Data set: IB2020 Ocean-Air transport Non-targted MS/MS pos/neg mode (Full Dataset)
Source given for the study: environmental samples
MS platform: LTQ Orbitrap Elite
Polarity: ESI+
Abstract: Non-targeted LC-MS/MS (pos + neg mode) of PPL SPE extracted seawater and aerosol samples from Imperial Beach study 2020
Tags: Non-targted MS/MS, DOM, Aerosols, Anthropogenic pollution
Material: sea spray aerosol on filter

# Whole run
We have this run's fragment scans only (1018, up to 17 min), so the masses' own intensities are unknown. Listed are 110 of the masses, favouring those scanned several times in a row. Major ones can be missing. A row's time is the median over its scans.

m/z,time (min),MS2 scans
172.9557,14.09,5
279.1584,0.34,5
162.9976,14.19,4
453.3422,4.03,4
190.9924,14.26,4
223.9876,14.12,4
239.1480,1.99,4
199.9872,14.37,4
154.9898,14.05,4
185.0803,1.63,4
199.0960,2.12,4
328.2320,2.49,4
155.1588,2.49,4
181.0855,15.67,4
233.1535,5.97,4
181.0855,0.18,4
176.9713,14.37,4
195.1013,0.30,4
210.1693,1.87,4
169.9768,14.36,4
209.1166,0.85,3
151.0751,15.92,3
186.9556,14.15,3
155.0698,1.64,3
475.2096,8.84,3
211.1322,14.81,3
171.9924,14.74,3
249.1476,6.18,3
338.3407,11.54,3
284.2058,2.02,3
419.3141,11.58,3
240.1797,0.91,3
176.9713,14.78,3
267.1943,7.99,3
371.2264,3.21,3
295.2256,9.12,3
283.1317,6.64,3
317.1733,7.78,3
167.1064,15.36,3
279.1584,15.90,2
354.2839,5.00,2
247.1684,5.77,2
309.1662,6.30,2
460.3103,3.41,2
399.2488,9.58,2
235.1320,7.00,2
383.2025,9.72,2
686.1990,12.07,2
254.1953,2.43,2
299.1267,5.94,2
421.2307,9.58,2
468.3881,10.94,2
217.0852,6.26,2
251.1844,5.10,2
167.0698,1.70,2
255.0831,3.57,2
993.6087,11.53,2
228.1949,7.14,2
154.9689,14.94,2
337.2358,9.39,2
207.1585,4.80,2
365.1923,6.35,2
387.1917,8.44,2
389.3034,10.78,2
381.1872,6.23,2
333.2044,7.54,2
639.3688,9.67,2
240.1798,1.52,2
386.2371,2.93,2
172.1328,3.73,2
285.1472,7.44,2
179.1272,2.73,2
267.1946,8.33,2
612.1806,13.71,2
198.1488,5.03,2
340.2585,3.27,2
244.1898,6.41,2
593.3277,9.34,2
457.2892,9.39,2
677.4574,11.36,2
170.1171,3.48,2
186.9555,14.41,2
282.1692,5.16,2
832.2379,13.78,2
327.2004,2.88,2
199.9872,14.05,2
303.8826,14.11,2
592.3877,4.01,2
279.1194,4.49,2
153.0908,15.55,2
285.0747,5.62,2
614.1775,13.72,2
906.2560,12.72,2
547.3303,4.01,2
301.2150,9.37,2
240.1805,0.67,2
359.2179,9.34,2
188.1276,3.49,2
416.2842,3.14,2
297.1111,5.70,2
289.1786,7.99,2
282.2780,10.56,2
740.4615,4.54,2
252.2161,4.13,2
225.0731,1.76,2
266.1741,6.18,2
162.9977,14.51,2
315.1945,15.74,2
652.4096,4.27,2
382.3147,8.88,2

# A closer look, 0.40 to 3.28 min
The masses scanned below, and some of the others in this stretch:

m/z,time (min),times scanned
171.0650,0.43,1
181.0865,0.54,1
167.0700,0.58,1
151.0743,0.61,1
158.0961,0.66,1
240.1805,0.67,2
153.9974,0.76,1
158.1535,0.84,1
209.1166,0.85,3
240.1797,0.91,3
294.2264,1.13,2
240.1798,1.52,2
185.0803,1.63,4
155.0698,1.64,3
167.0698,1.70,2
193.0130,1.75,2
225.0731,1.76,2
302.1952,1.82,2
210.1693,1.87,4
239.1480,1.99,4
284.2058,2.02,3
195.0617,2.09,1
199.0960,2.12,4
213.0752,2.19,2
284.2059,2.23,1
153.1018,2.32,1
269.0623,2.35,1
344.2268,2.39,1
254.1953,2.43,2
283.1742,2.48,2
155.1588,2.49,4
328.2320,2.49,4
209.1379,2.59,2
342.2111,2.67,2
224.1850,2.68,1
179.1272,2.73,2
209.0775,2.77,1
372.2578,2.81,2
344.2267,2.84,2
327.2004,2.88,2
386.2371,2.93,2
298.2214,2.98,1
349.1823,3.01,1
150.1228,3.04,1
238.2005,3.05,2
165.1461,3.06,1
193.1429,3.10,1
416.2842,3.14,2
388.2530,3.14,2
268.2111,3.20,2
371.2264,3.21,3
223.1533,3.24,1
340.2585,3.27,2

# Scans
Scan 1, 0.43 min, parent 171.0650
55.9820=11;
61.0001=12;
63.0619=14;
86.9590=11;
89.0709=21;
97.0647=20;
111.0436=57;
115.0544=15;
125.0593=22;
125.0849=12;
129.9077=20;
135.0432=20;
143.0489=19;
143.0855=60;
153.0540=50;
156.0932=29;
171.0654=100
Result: Ion formula probably C8H11O4+.

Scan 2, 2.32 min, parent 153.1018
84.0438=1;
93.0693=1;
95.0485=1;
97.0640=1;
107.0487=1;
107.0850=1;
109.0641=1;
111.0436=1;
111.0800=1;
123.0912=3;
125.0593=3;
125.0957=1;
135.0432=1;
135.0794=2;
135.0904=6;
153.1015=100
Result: Ion C8H13N2O+, likely [M+H]+ of C8H12N2O; structure open.
Peak formulas, by exact mass:
153.1015: C8H13N2O+ (precursor)
135.0904: C8H11N2+ (H2O lost)
123.0912: C7H11N2+ (CH2O lost)
111.0800: C7H11O+ (CH2N2 lost)
109.0641: C7H9O+ (CH4N2 lost)
107.0487: C7H7O+ (CH6N2 lost)
97.0640: C6H9O+ (C2H4N2 lost)
95.0485: C6H7O+ (C2H6N2 lost)
93.0693: C7H9+ (CH4N2O lost)
84.0438: C4H6NO+ (C4H7N lost)

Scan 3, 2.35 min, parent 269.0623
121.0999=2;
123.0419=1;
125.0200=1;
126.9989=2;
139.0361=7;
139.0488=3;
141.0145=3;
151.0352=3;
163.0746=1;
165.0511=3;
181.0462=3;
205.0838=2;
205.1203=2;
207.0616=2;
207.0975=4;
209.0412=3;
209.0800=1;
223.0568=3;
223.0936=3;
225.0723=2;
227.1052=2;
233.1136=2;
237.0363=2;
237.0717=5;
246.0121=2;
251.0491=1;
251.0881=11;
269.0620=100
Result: Ion C10H14NaO7+, likely [M+Na]+ of C10H14O7; structure open.

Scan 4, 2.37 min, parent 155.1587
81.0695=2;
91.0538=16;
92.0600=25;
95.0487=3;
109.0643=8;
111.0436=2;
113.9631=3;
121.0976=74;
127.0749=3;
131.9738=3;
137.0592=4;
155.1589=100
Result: Unknown.

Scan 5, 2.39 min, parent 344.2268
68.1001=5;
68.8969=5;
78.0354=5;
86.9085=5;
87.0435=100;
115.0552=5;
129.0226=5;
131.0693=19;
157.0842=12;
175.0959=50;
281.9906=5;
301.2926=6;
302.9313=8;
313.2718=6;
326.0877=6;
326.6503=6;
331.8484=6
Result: [M+NH4]+ of C14H30O8, probably heptaethylene glycol, OCCOCCOCCOCCOCCOCCOCCO. Likely class: Organooxygen compounds. This scan alone may not settle the call.
Peak formulas, by exact mass:
175.0959: C8H15O4+
131.0693: C6H11O3+
87.0435: C4H7O2+
Ranked candidates for C14H30O8 [M+NH4]+:
heptaethylene glycol, OCCOCCOCCOCCOCCOCCOCCO, p=0.85
none of these, p=0.15

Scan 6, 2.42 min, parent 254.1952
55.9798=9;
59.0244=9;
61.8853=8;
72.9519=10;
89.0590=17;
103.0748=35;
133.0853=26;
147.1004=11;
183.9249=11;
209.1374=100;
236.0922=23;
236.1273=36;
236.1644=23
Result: Ion C11H28NO5+, likely [M+NH4]+ of C11H24O5; structure open. Likely class: Organooxygen compounds.
Peak formulas, by exact mass:
209.1374: C9H21O5+ (C2H7N lost)
133.0853: C6H13O3+
103.0748: C5H11O2+
89.0590: C4H9O2+
Ranked candidates for C11H24O5 [M+NH4]+:
1-[2-[2-(2-ethoxyethoxy)ethoxy]ethoxy]-2-methoxyethane, CCOCCOCCOCCOCCOC, p=0.15
none of these, p=0.85

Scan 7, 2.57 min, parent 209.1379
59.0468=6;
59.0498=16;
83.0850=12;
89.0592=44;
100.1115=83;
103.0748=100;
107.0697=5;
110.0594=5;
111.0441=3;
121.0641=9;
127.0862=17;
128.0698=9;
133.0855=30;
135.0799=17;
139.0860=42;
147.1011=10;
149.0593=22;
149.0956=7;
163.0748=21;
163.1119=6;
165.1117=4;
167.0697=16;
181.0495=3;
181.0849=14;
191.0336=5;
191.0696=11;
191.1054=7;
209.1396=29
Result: [M+H]+ of C9H20O5; best candidate, uncertain: COCCOCCOCCOCCO.

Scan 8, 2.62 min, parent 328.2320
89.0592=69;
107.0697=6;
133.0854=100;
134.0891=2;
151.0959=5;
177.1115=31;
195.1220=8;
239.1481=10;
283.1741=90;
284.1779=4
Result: [M+NH4]+ of C14H30O7; best candidate, uncertain: CCOCCOCCOCCOCCOCCOCCO.
Peak formulas, by exact mass:
283.1741: C12H27O7+ (C2H7N lost)
239.1481: C10H23O6+ (C4H11NO lost)
195.1220: C8H19O5+ (C6H15NO2 lost)
177.1115: C8H17O4+
151.0959: C6H15O4+ (C8H19NO3 lost)
133.0854: C6H13O3+
107.0697: C4H11O3+
89.0592: C4H9O2+
Ranked candidates for C14H30O7 [M+NH4]+:
CCOCCOCCOCCOCCOCCOCCO, p=0.63
none of these, p=0.37

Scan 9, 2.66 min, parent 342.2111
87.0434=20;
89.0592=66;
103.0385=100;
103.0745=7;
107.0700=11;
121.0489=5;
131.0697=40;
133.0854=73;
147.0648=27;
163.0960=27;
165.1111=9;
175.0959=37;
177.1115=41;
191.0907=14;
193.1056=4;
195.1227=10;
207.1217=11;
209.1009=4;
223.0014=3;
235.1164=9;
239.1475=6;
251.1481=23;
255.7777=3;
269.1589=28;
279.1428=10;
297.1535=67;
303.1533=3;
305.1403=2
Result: Tentatively CCOC(=O)COCCOCCOCCOCCOCCO or a related isomer (C14H28O8, [M+NH4]+).
Peak formulas, by exact mass:
297.1535: C12H25O8+ (C2H7N lost)
279.1428: C12H23O7+
269.1589: C11H25O7+ (C3H7NO lost)
251.1481: C11H23O6+ (C3H9NO2 lost)
239.1475: C10H23O6+ (C4H9NO2 lost)
207.1217: C9H19O5+ (C5H13NO3 lost)
195.1227: C8H19O5+ (C6H13NO3 lost)
193.1056: C8H17O5+ (C6H15NO3 lost)
177.1115: C8H17O4+ (C6H15NO4 lost)
175.0959: C8H15O4+
165.1111: C7H17O4+ (C7H15NO4 lost)
163.0960: C7H15O4+ (C7H17NO4 lost)
147.0648: C6H11O4+
133.0854: C6H13O3+
131.0697: C6H11O3+
121.0489: C4H9O4+
107.0700: C4H11O3+
103.0745: C5H11O2+
103.0385: C4H7O3+
89.0592: C4H9O2+
87.0434: C4H7O2+
Ranked candidates for C14H28O8 [M+NH4]+:
CCOC(=O)COCCOCCOCCOCCOCCO, p=0.42
none of these, p=0.58

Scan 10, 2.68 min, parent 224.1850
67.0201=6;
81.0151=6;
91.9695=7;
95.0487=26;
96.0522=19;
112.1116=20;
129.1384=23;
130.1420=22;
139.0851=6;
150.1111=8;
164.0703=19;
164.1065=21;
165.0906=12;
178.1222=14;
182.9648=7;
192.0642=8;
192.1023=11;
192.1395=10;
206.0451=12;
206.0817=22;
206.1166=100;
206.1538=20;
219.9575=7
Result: Fragments with one fitting formula: 129.1384 C7H17N2+.

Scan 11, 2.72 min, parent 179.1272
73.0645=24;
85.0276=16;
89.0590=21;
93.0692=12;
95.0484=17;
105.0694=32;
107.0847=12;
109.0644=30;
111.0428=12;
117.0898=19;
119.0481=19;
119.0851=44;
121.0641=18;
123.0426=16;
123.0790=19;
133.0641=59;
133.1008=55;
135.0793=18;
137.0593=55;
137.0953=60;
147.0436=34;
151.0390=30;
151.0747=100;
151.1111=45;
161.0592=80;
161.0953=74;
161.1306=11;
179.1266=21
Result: The ion is C8H19O4+.

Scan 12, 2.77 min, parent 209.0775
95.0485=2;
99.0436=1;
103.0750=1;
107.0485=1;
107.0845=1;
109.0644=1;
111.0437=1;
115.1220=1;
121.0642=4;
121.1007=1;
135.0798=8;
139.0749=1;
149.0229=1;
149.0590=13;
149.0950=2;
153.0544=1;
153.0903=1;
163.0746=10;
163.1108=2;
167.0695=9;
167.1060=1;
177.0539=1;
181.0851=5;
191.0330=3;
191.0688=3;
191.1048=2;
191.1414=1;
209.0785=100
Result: Fragments with one fitting formula: 103.0750 C5H11O2+, 95.0485 C6H7O+.

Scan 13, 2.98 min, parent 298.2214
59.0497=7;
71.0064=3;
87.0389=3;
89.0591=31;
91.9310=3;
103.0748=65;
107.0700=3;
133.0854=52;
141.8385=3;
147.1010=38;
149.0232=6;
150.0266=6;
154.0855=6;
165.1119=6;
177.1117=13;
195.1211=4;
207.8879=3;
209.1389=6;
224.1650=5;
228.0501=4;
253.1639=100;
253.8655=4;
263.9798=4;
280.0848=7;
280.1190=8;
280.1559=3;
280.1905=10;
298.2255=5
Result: Ion formula probably C13H32NO6+.
Peak formulas, by exact mass:
253.1639: C11H25O6+ (C2H7N lost)
165.1119: C7H17O4+ (C6H15NO2 lost)
154.0855: C8H12NO2+
147.1010: C7H15O3+
133.0854: C6H13O3+
103.0748: C5H11O2+
89.0591: C4H9O2+
59.0497: C3H7O+

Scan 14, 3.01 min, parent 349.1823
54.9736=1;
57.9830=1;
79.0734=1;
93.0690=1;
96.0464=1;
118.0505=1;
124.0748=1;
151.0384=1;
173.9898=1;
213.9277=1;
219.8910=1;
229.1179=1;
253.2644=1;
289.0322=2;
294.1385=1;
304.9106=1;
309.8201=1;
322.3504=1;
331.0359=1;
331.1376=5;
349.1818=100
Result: Ion formula probably C18H23F2N4O+. This scan alone may not settle the call.

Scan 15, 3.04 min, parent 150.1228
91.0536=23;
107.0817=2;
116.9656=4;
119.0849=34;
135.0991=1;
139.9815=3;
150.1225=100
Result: Reads as inorganic or metal-containing ion. This scan alone may not settle the call.

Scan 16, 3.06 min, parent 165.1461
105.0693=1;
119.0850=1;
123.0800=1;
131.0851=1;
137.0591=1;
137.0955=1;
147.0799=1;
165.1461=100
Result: Ion formula probably C11H18N+. The selected precursor is its M+1 isotope peak.

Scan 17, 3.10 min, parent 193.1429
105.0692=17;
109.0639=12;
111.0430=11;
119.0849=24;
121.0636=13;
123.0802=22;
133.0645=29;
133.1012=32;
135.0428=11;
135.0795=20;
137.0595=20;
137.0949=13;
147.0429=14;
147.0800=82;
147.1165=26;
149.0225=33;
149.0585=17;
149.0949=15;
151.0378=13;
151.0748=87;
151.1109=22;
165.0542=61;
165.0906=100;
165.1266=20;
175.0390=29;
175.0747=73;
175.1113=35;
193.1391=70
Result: Not annotated.

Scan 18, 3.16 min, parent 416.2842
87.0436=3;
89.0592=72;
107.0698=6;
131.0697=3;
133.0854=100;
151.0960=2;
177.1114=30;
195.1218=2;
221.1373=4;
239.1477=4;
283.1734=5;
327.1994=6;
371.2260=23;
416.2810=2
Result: Ion C18H42NO9+, likely [M+NH4]+ of C18H38O9; structure open. Likely class: Organooxygen compounds.
Peak formulas, by exact mass:
416.2810: C18H42NO9+ (precursor)
371.2260: C16H35O9+ (C2H7N lost)
327.1994: C14H31O8+ (C4H11NO lost)
283.1734: C12H27O7+ (C6H15NO2 lost)
177.1114: C8H17O4+
133.0854: C6H13O3+
107.0698: C4H11O3+
89.0592: C4H9O2+
Ranked candidates for C18H38O9 [M+NH4]+:
3,6,9,12,15,18,21,24-octaoxahexacosan-1-ol, CCOCCOCCOCCOCCOCCOCCOCCOCCO, p=0.41
none of these, p=0.59

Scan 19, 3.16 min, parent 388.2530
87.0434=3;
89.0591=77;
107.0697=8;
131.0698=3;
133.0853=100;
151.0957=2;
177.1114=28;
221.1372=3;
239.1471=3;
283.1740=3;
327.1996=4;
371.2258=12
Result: [M+NH4]+ of C16H34O9, probably Octaethylene glycol, OCCOCCOCCOCCOCCOCCOCCOCCO. Likely class: Organooxygen compounds.
Peak formulas, by exact mass:
371.2258: C16H35O9+ (NH3 lost)
177.1114: C8H17O4+ from *CCOCCOCCOCCO
133.0853: C6H13O3+ from *CCOCCOCCO
107.0697: C4H11O3+ from *OCCOCCO
89.0591: C4H9O2+ from *CCOCCO
Ranked candidates for C16H34O9 [M+NH4]+:
Octaethylene glycol, OCCOCCOCCOCCOCCOCCOCCOCCO, p=0.89
none of these, p=0.11

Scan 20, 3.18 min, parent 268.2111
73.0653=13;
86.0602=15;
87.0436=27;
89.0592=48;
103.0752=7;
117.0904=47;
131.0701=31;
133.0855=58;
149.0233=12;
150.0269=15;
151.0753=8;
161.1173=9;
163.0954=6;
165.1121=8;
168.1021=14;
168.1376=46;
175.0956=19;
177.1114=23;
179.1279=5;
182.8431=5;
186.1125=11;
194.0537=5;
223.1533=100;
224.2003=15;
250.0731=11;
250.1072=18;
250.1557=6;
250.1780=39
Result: Ion formula probably C12H30NO5+.
Peak formulas, by exact mass:
223.1533: C10H23O5+ (C2H7N lost)
179.1279: C8H19O4+ (C4H11NO lost)
168.1376: C10H18NO+
165.1121: C7H17O4+ (C5H13NO lost)
133.0855: C6H13O3+
131.0701: C6H11O3+
117.0904: C6H13O2+
103.0752: C5H11O2+
89.0592: C4H9O2+
87.0436: C4H7O2+
73.0653: C4H9O+

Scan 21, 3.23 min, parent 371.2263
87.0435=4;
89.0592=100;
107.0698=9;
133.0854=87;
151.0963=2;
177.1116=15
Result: Comes out with scan 19, and the two masses fit one molecule, C16H34O9, as [M+NH4]+ there and [M+H]+ here. [M+H]+ of C16H34O9; best candidate, uncertain: Octaethylene glycol, OCCOCCOCCOCCOCCOCCOCCOCCO. Likely class: Organooxygen compounds.
Peak formulas, by exact mass:
177.1116: C8H17O4+ (C8H18O5 lost)
133.0854: C6H13O3+
107.0698: C4H11O3+
89.0592: C4H9O2+
87.0435: C4H7O2+
Ranked candidates for C16H34O9 [M+H]+:
Octaethylene glycol, OCCOCCOCCOCCOCCOCCOCCOCCO, p=0.57
none of these, p=0.43

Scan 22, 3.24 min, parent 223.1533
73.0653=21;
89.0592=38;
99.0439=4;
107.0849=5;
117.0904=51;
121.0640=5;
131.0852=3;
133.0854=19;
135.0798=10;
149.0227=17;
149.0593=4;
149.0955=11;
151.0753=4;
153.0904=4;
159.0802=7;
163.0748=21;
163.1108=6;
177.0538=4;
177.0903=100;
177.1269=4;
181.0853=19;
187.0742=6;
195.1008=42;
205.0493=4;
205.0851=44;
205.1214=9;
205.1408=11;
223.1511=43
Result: The ion is C10H23O5+.

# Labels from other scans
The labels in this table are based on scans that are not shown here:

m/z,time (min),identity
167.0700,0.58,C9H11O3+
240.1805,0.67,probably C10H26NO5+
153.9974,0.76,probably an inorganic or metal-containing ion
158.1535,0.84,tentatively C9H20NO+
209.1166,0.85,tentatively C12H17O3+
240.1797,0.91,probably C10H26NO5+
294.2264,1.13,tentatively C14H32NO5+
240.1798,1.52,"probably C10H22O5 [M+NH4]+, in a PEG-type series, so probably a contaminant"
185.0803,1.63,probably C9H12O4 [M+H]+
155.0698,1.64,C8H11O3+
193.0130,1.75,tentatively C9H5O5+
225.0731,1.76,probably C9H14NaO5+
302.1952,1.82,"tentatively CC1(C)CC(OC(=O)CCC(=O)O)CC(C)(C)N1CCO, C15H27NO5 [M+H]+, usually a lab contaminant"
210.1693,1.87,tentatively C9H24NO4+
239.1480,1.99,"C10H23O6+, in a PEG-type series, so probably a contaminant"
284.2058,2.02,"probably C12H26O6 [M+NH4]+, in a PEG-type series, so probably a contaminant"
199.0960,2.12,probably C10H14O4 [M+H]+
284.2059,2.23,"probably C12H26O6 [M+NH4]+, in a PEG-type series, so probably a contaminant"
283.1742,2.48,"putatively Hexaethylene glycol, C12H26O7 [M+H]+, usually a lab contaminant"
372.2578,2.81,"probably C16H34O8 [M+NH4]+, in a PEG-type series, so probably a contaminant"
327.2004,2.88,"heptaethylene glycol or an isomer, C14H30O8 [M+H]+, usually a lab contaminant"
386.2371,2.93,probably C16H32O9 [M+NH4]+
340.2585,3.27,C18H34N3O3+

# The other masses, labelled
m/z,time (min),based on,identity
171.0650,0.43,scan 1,tentatively C8H11O4+
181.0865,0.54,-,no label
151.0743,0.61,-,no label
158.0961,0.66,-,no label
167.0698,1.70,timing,probably [M+H-H2O]+ of the molecule that gives 185.0803 (C9H12O4)
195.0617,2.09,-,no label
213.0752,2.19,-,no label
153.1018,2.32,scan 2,probably C8H12N2O [M+H]+
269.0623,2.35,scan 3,probably C10H14O7 [M+Na]+
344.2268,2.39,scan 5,"likely heptaethylene glycol, C14H30O8 [M+NH4]+, usually a lab contaminant"
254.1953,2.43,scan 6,probably C11H24O5 [M+NH4]+
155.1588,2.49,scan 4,no label
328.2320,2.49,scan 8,"tentatively CCOCCOCCOCCOCCOCCOCCO, C14H30O7 [M+NH4]+, usually a lab contaminant"
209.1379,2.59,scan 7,"tentatively COCCOCCOCCOCCO, C9H20O5 [M+H]+, usually a lab contaminant"
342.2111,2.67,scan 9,"tentatively CCOC(=O)COCCOCCOCCOCCOCCO or an isomer, C14H28O8 [M+NH4]+, usually a lab contaminant"
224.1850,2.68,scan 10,no label
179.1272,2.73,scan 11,probably C8H19O4+
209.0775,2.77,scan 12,no label
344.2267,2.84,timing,"probably [M+NH4]+ of the molecule that gives 327.2004 (heptaethylene glycol or an isomer), usually a lab contaminant"
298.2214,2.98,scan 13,tentatively C13H32NO6+
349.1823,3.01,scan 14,tentatively C18H23F2N4O+
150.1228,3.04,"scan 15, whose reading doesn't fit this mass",no label
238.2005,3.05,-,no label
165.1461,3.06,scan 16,perhaps an isotope peak of C11H18N+
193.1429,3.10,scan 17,no label
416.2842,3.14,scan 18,"probably C18H38O9 [M+NH4]+, in a PEG-type series, so probably a contaminant"
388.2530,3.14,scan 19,"likely Octaethylene glycol, C16H34O9 [M+NH4]+, usually a lab contaminant"
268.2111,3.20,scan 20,tentatively C12H30NO5+
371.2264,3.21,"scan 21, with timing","probably [M+H]+ of the molecule that gives 388.2530 (likely Octaethylene glycol), usually a lab contaminant"
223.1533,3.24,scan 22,probably C10H23O5+

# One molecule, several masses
- At 1.63 min, 2 masses probably come from one molecule, C9H12O4: 185.0803 [M+H]+ and 167.0698 [M+H-H2O]+.
- At 2.88 min, 2 masses probably come from one molecule, heptaethylene glycol or an isomer (C14H30O8), usually a lab contaminant: 327.2004 [M+H]+ and 344.2267 [M+NH4]+.
- At 3.14 min, 2 masses probably come from one molecule, likely Octaethylene glycol (C16H34O9), usually a lab contaminant: 388.2530 [M+NH4]+ and 371.2264 [M+H]+.